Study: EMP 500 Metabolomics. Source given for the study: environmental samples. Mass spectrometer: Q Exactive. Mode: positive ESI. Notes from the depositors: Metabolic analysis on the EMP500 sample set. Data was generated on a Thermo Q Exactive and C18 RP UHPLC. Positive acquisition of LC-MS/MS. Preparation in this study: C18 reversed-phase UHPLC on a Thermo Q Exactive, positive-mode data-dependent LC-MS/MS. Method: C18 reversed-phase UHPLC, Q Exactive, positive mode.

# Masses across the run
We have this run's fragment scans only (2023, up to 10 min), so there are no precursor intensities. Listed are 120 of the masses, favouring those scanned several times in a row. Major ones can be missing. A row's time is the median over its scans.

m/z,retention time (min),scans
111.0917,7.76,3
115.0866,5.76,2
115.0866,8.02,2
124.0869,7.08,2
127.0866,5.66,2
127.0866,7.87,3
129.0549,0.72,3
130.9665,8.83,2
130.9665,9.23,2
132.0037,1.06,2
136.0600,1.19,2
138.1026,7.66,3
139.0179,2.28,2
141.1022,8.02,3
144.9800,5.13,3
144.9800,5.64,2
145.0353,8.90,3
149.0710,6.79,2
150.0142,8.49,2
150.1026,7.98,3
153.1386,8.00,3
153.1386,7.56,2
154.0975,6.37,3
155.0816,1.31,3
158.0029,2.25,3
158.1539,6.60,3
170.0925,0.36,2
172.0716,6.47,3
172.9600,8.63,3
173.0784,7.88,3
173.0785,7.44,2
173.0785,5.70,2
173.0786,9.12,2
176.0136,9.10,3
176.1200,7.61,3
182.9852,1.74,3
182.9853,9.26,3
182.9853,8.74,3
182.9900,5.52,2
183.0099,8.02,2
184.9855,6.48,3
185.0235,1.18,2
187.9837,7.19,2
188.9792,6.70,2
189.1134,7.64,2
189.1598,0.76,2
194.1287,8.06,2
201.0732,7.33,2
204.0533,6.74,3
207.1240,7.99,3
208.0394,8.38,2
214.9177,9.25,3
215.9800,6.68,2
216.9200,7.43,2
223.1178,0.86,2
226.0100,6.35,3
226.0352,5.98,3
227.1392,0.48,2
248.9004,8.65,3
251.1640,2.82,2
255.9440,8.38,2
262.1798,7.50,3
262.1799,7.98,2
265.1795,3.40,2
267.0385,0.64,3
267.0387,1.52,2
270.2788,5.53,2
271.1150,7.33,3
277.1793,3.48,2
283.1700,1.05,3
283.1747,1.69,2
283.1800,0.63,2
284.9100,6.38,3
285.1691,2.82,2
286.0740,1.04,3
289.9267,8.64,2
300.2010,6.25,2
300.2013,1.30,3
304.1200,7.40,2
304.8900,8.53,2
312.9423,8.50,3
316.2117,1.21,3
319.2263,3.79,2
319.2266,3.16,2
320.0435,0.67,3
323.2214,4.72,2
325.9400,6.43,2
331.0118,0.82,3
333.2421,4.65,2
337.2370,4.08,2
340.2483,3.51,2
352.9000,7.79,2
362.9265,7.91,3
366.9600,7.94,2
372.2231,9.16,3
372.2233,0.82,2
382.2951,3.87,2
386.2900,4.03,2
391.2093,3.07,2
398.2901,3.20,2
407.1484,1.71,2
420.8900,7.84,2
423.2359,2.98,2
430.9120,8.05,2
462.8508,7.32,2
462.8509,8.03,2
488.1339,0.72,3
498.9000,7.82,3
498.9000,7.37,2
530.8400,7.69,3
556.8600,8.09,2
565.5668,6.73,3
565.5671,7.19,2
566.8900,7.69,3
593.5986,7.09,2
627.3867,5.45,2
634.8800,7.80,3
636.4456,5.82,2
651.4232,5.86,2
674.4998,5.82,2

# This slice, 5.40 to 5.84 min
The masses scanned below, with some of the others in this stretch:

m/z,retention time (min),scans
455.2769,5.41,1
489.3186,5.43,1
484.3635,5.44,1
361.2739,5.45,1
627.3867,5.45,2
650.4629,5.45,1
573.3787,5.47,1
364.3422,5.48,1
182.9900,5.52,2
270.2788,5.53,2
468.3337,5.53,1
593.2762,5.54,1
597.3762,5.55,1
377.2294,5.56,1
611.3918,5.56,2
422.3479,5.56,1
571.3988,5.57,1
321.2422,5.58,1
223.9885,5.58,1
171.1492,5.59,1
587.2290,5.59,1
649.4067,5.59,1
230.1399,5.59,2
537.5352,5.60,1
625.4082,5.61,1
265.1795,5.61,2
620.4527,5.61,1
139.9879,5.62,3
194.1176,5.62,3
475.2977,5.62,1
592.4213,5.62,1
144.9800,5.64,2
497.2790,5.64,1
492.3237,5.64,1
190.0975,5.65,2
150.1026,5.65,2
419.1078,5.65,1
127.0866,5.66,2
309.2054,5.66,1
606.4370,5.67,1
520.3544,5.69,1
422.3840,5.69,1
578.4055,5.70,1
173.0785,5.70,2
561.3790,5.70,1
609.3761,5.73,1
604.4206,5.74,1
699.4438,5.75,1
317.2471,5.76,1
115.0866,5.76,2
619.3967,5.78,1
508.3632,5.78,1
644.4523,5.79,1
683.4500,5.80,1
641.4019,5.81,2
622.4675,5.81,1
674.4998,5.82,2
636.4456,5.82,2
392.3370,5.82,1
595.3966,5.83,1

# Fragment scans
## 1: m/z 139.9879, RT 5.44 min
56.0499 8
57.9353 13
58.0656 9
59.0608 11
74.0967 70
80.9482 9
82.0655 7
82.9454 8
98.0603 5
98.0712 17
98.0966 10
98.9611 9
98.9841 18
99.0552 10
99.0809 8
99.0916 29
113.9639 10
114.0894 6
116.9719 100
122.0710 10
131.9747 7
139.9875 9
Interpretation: Reads as inorganic or metal-containing ion. A better scan would help confirm this. Confidence 0.78.

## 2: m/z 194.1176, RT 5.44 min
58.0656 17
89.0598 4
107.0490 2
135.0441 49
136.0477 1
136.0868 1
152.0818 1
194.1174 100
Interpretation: C11H16NO2+; most likely C11H16NO2 as [M]+. No structure assigned. Confidence 0.88.
Peak formulas, by exact mass:
  58.0656: C3H8N+
  107.0490: C7H7O+ loss of C4H9NO
  135.0441: C8H7O2+ loss of C3H9N
  194.1174: precursor
Chance of each structure for C11H16NO2 [M]+:
  (4-carboxyphenyl)methyl-trimethylazanium, C[N+](C)(C)Cc1ccc(C(=O)O)cc1 0.57
  (3-carboxyphenyl)methyl-trimethylazanium, C[N+](C)(C)Cc1cccc(C(=O)O)c1 0.06
  not listed 0.37

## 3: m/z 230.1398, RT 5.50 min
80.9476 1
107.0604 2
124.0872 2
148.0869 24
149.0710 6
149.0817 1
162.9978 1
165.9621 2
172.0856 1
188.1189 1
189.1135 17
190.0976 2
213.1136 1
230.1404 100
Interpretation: Composition C12H16N5+; not identified further. Confidence 1.00. Class: Diazines.
Peak formulas, by exact mass:
  107.0604: C6H7N2+
  124.0872: C6H10N3+
  148.0869: C8H10N3+ loss of C4H6N2
  149.0817: C7H9N4+ loss of C5H7N
  188.1189: C11H14N3+ loss of CH2N2
  189.1135: C10H13N4+ loss of C2H3N
  213.1136: C12H13N4+ loss of NH3
  230.1404: precursor

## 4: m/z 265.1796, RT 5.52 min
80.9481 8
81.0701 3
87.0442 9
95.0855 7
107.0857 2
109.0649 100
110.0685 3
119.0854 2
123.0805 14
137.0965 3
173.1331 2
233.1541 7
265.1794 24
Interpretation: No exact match. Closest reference: 5'-Carboxy-alpha-chromanol, Cc1c(C)c2c(c(C)c1O)CCC(C)(CCCC(C)C(=O)O)O2 ([M+H]+ 321.2060), shifted by -56.0262 (-C3H4O). That gives C16H24O3 ([M+H]+). The formula is firmer than the structure.
Peak formulas, by exact mass:
  81.0701: C6H9+
  95.0855: C7H11+
  107.0857: C8H11+
  109.0649: C7H9O+
  119.0854: C9H11+
  123.0805: C8H11O+
  137.0965: C9H13O+
  173.1331: C13H17+ loss of C3H8O3
  265.1794: precursor

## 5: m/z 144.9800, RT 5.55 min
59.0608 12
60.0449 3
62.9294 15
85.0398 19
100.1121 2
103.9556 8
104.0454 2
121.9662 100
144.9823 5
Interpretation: Reads as inorganic or metal-containing ion. A better scan would help confirm this. Confidence 0.73.

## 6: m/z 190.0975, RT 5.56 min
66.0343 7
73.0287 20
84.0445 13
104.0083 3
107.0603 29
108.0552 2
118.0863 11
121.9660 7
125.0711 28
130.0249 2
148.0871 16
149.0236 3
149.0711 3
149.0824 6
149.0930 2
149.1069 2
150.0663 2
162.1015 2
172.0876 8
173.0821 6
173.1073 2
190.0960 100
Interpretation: Precursor loses H2O to 172.0876, C2H2O to 148.0871. By mass alone: 108.0552 C5H6N3+, 107.0603 C6H7N2+, 84.0445 C4H6NO+, 66.0343 C4H4N+. Often a marker: 84.0445 (glutamate or glutamine fragment); isomers are possible.

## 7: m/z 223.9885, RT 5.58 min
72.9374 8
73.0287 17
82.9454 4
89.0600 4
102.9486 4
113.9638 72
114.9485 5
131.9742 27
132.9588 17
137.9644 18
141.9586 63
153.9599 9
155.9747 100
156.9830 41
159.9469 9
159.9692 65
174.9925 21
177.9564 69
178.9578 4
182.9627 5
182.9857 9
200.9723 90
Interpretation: Reads as inorganic or metal-containing ion. Confidence 0.80.

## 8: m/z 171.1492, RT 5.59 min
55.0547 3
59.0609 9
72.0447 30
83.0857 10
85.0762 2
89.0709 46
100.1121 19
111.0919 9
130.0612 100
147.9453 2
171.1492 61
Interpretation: C9H19N2O+; most likely C9H18N2O as [M+H]+. No structure assigned. Confidence 0.91.
Peak formulas, by exact mass:
  59.0609: C2H7N2+
  72.0447: C3H6NO+ loss of C6H13N
  83.0857: C6H11+ loss of C3H8N2O
  89.0709: C3H9N2O+ loss of C6H10
  100.1121: C6H14N+ loss of C3H5NO
  111.0919: C6H11N2+ loss of C3H8O
  171.1492: precursor
Chance of each structure for C9H18N2O [M+H]+:
  3-amino-N-cyclohexylpropanamide, NCCC(=O)NC1CCCCC1 0.21
  3-amino-N-(1-methylcyclopentyl)propanamide, CC1(NC(=O)CCN)CCCC1 0.05
  2-amino-N-cyclohexylpropanamide, CC(N)C(=O)NC1CCCCC1 0.03
  3-Cyclohexyl-1,1-dimethylurea, CN(C)C(=O)NC1CCCCC1 0.03
  not listed 0.68

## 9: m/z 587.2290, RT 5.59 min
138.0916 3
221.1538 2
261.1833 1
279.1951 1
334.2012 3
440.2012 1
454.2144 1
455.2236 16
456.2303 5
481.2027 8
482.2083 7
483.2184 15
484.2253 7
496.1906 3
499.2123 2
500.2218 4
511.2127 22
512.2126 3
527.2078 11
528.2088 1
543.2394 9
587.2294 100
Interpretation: C35H31N4O5+; most likely C35H30N4O5 as [M+H]+. No structure assigned. Confidence 0.73. Class: Tetrapyrroles and derivatives.
Peak formulas, by exact mass:
  138.0916: C8H12NO+
  440.2012: C32H26NO+
  456.2303: C33H30NO+
  482.2083: C29H28N3O4+
  496.1906: C34H26NO3+ loss of CH5N3O2
  499.2123: C32H27N4O2+ loss of C3H4O3
  500.2218: C34H30NO3+ loss of CHN3O2
  511.2127: C33H27N4O2+ loss of C2H4O3
  512.2126: C34H28N2O3+•
  527.2078: C33H27N4O3+ loss of C2H4O2
  543.2394: C34H31N4O3+ loss of CO2
  587.2294: precursor
Chance of each structure for C35H30N4O5 [M+H]+:
  C=CC1=C(C)c2cc3[nH]c(c(C=CC(=O)O)c3C)c3c4nc(cc5[nH]c(cc1n2)c(C)c5C=C)C(C)=C4C(=O)C3C(=O)OC 0.44
  not listed 0.56

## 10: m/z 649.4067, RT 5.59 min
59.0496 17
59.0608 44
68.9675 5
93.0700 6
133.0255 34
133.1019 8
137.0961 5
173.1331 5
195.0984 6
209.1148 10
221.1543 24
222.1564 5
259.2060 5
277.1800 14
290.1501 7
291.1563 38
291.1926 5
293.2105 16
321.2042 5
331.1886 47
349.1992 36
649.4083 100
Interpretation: By mass alone: 173.1331 C13H17+, 133.1019 C10H13+, 93.0700 C7H9+, 59.0608 C2H7N2+, 59.0496 C3H7O+.

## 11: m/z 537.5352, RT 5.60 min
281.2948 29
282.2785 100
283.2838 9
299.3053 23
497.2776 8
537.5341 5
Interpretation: [M+H]+ of C34H68N2O2; a weak lead is N-[2-(hexadecanoylamino)ethyl]hexadecanamide, CCCCCCCCCCCCCCCC(=O)NCCNC(=O)CCCCCCCCCCCCCCC or something close to it. Confidence 0.68. Class: Fatty Acyls.
Peak formulas, by exact mass:
  281.2948: C18H37N2+
  282.2785: C18H36NO+
  299.3053: C18H39N2O+
  537.5341: precursor

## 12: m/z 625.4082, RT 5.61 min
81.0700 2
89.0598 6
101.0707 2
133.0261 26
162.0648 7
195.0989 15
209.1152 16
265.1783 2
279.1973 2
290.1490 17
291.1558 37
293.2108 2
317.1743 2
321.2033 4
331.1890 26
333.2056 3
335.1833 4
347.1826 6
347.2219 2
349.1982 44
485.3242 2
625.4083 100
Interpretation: By mass alone: 89.0598 C4H9O2+, 81.0700 C6H9+.

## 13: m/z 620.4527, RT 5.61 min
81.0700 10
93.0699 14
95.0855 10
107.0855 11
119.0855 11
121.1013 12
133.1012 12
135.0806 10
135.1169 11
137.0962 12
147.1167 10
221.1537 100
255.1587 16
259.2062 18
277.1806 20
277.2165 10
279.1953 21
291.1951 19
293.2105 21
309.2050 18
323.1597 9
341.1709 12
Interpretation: Candidate ion formulas, none certain: C36H62NO7+ 0.56. If C36H62NO7+: fragment formulas: 309.2050 C18H29O4+, 293.2105 C18H29O3+, 291.1951 C18H27O3+, 279.1953 C17H27O3+, 277.2165 C18H29O2+, 277.1806 C17H25O3+, 259.2062 C18H27O+, 255.1587 C14H23O4+, 221.1537 C14H21O2+, 147.1167 C11H15+, 137.0962 C9H13O+, 135.1169 C10H15+, 135.0806 C9H11O+, 133.1012 C10H13+, 121.1013 C9H13+, 119.0855 C9H11+, 107.0855 C8H11+, 95.0855 C7H11+, 93.0699 C7H9+, 81.0700 C6H9+.

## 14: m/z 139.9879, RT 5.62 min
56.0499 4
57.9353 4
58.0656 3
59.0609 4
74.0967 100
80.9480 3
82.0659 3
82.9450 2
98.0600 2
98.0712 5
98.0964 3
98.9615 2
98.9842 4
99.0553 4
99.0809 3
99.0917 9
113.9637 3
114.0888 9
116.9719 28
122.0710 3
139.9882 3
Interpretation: Not annotated.

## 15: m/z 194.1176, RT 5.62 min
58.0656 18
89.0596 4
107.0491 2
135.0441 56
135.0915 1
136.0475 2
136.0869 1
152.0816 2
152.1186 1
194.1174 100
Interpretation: C11H16NO2+; most likely C11H16NO2 as [M]+. No structure assigned. Confidence 0.87.
Peak formulas, by exact mass:
  58.0656: C3H8N+
  107.0491: C7H7O+ loss of C4H9NO
  135.0441: C8H7O2+ loss of C3H9N
  194.1174: precursor
Chance of each structure for C11H16NO2 [M]+:
  (4-carboxyphenyl)methyl-trimethylazanium, C[N+](C)(C)Cc1ccc(C(=O)O)cc1 0.57
  (3-carboxyphenyl)methyl-trimethylazanium, C[N+](C)(C)Cc1cccc(C(=O)O)c1 0.06
  not listed 0.37

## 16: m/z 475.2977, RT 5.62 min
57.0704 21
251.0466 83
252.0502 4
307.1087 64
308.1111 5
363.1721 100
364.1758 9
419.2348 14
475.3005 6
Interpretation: C28H44O4P+; most likely C28H43O4P as [M+H]+. No structure assigned. Confidence 0.90. Class: Organic phosphoric acids and derivatives.
Peak formulas, by exact mass:
  57.0704: C4H9+
  251.0466: C12H12O4P+
  307.1087: C16H20O4P+
  363.1721: C20H28O4P+
  419.2348: C24H36O4P+ loss of C4H8
  475.3005: precursor

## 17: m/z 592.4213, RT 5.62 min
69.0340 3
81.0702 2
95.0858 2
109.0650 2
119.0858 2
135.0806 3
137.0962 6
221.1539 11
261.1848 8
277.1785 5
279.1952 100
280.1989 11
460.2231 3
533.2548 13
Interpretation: Candidate ion formulas, none certain: C34H58NO7+ 0.33.

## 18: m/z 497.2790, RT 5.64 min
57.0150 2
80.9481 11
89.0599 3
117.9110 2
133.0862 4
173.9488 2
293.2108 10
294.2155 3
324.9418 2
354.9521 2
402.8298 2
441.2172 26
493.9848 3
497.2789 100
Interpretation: Appears at about the same time as scan 16, and the two masses fit one molecule, C28H43O4P, as [M+H]+ there and [M+Na]+ here. So this ion is probably C28H43NaO4P+.

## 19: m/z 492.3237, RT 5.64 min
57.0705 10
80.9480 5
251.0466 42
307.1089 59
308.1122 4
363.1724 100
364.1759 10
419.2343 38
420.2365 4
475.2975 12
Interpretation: Comes out with scan 16, and together they fit one molecule, C28H43O4P, as [M+H]+ there and [M+NH4]+ here. [M+NH4]+ of C28H43O4P; best candidate, uncertain: bis(2,4-ditert-butylphenyl) hydrogen phosphate, CC(C)(C)c1ccc(OP(=O)(O)Oc2ccc(C(C)(C)C)cc2C(C)(C)C)c(C(C)(C)C)c1. Confidence 0.64. Class: Organic phosphoric acids and derivatives.
Peak formulas, by exact mass:
  57.0705: C4H9+
  251.0466: C12H12O4P+
  307.1089: C16H20O4P+
  363.1724: C20H28O4P+
  419.2343: C24H36O4P+ loss of C4H11N
  475.2975: C28H44O4P+ loss of NH3
Chance of each structure for C28H43O4P [M+NH4]+:
  bis(2,4-ditert-butylphenyl) hydrogen phosphate, CC(C)(C)c1ccc(OP(=O)(O)Oc2ccc(C(C)(C)C)cc2C(C)(C)C)c(C(C)(C)C)c1 0.64
  bis(2,6-ditert-butylphenyl) hydrogen phosphate, CC(C)(C)c1cccc(C(C)(C)C)c1OP(=O)(O)Oc1c(C(C)(C)C)cccc1C(C)(C)C 0.04
  bis(3,5-ditert-butylphenyl) hydrogen phosphate, CC(C)(C)c1cc(OP(=O)(O)Oc2cc(C(C)(C)C)cc(C(C)(C)C)c2)cc(C(C)(C)C)c1 0.03
  not listed 0.29

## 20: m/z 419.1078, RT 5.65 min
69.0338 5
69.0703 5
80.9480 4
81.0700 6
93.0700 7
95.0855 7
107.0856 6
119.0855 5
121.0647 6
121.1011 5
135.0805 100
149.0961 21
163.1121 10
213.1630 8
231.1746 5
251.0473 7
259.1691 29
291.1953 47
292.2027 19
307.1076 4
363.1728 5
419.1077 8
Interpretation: By mass alone: 107.0856 C8H11+, 95.0855 C7H11+, 93.0700 C7H9+, 81.0700 C6H9+.

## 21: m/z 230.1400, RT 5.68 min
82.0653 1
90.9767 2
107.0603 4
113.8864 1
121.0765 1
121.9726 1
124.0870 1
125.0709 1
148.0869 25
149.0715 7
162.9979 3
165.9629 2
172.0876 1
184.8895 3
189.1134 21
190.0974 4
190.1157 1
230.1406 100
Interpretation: Tentative composition C12H16N5+. Confidence 0.81. Class: Diazines.
Peak formulas, by exact mass:
  82.0653: C5H8N+
  107.0603: C6H7N2+
  124.0870: C6H10N3+
  148.0869: C8H10N3+ loss of C4H6N2
  172.0876: C10H10N3+ loss of C2H6N2
  189.1134: C10H13N4+ loss of C2H3N
  230.1406: precursor

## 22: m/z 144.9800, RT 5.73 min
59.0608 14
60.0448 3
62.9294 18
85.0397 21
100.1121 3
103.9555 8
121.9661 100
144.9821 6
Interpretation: Reads as inorganic or metal-containing ion. A better scan would help confirm this. Confidence 0.72.

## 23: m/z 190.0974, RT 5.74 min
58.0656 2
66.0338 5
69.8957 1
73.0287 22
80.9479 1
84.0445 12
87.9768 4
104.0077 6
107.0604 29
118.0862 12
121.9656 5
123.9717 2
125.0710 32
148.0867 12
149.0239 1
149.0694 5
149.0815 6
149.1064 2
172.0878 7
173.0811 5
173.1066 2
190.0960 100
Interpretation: Precursor loses H2O to 172.0878, C2H2O to 148.0867. By mass alone: 107.0604 C6H7N2+, 84.0445 C4H6NO+, 66.0338 C4H4N+, 58.0656 C3H8N+. Often a marker: 84.0445 (glutamate or glutamine fragment); isomers are possible.

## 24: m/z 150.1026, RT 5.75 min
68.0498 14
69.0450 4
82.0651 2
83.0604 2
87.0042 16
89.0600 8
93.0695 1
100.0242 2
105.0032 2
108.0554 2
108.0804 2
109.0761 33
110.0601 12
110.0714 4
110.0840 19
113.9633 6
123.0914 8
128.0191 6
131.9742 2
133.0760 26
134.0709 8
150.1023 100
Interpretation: Composition C8H12N3+; not identified further. Confidence 1.00.
Peak formulas, by exact mass:
  68.0498: C4H6N+ loss of C4H6N2
  69.0450: C3H5N2+ loss of C5H7N
  82.0651: C5H8N+ loss of C3H4N2
  83.0604: C4H7N2+ loss of C4H5N
  108.0554: C5H6N3+ loss of C3H6
  108.0804: C7H10N+ loss of CH2N2
  109.0761: C6H9N2+ loss of C2H3N
  110.0714: C5H8N3+ loss of C3H4
  123.0914: C7H11N2+ loss of HCN
  133.0760: C8H9N2+ loss of NH3
  134.0709: C7H8N3+ loss of CH4
  150.1023: precursor

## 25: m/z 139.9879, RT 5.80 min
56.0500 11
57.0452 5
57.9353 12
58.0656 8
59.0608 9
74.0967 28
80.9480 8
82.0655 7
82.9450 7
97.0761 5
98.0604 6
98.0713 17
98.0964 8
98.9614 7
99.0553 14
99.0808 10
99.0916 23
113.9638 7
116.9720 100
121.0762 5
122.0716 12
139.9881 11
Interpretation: Likely nickel adduct ion: NiC4H6N2+. Confidence 0.60.

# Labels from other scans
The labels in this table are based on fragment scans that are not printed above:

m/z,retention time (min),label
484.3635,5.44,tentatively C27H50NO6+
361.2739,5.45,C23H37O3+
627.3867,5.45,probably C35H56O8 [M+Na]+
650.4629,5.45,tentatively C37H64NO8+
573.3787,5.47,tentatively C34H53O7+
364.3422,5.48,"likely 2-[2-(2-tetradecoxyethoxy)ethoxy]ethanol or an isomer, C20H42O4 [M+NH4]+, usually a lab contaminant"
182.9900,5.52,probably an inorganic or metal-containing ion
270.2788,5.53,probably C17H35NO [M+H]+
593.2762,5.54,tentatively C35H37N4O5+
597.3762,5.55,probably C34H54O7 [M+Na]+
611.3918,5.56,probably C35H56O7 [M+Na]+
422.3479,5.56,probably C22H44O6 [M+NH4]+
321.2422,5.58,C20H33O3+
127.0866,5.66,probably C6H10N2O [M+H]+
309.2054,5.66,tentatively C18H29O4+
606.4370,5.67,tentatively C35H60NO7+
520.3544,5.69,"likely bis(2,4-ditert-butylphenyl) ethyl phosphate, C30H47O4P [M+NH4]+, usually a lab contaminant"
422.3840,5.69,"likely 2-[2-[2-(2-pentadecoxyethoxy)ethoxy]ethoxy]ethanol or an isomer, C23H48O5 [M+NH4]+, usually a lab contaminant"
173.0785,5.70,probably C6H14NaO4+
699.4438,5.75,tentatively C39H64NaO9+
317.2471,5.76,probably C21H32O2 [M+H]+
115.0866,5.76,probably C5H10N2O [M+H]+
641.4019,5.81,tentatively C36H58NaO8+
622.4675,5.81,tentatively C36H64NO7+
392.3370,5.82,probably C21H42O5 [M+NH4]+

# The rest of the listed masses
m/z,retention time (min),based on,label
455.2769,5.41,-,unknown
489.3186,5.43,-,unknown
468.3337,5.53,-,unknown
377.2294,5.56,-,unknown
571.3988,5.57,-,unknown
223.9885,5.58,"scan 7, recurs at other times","probably an inorganic or metal-containing ion (perhaps background, or a peak's tail)"
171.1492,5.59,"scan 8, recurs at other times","probably C9H18N2O [M+H]+ (perhaps background, or a peak's tail)"
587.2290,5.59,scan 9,probably C35H30N4O5 [M+H]+
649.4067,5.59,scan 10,unknown
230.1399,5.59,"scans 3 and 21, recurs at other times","C12H16N5+ (perhaps background, or a peak's tail)"
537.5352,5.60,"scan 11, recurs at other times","tentatively N-[2-(hexadecanoylamino)ethyl]hexadecanamide or an isomer, C34H68N2O2 [M+H]+, usually a lab contaminant (perhaps background, or a peak's tail)"
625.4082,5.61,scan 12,unknown
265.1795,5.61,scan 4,probably C16H24O3 [M+H]+
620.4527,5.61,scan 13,unknown
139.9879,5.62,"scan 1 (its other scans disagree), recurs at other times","probably an inorganic or metal-containing ion (perhaps background, or a peak's tail)"
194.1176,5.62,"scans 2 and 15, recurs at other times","probably C11H16NO2 [M]+ (perhaps background, or a peak's tail)"
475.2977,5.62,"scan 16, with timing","probably [M+H]+ of the molecule that gives 492.3237 (C28H43O4P), usually a lab contaminant"
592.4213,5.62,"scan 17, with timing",probably [M+NH4]+ of the molecule that gives 597.3762 (C34H54O7)
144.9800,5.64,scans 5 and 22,probably an inorganic or metal-containing ion
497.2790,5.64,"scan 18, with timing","probably [M+Na]+ of the molecule that gives 492.3237 (C28H43O4P), usually a lab contaminant"
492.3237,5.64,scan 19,"tentatively bis(2,4-ditert-butylphenyl) hydrogen phosphate, C28H43O4P [M+NH4]+, usually a lab contaminant"
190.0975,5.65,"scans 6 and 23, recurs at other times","unknown (perhaps background, or a peak's tail)"
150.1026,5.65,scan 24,C8H12N3+
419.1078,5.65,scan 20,unknown
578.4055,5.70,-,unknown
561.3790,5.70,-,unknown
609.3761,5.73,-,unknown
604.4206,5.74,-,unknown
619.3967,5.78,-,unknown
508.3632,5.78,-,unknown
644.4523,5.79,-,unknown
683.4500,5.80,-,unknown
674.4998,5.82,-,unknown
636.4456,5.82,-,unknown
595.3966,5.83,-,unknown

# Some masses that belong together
- At 5.55 min, 2 masses probably come from one molecule, C34H54O7: 597.3762 [M+Na]+ and 592.4213 [M+NH4]+.
- At 5.64 min, 3 masses probably come from one molecule, tentatively bis(2,4-ditert-butylphenyl) hydrogen phosphate (C28H43O4P), usually a lab contaminant: 492.3237 [M+NH4]+, 475.2977 [M+H]+ and 497.2790 [M+Na]+.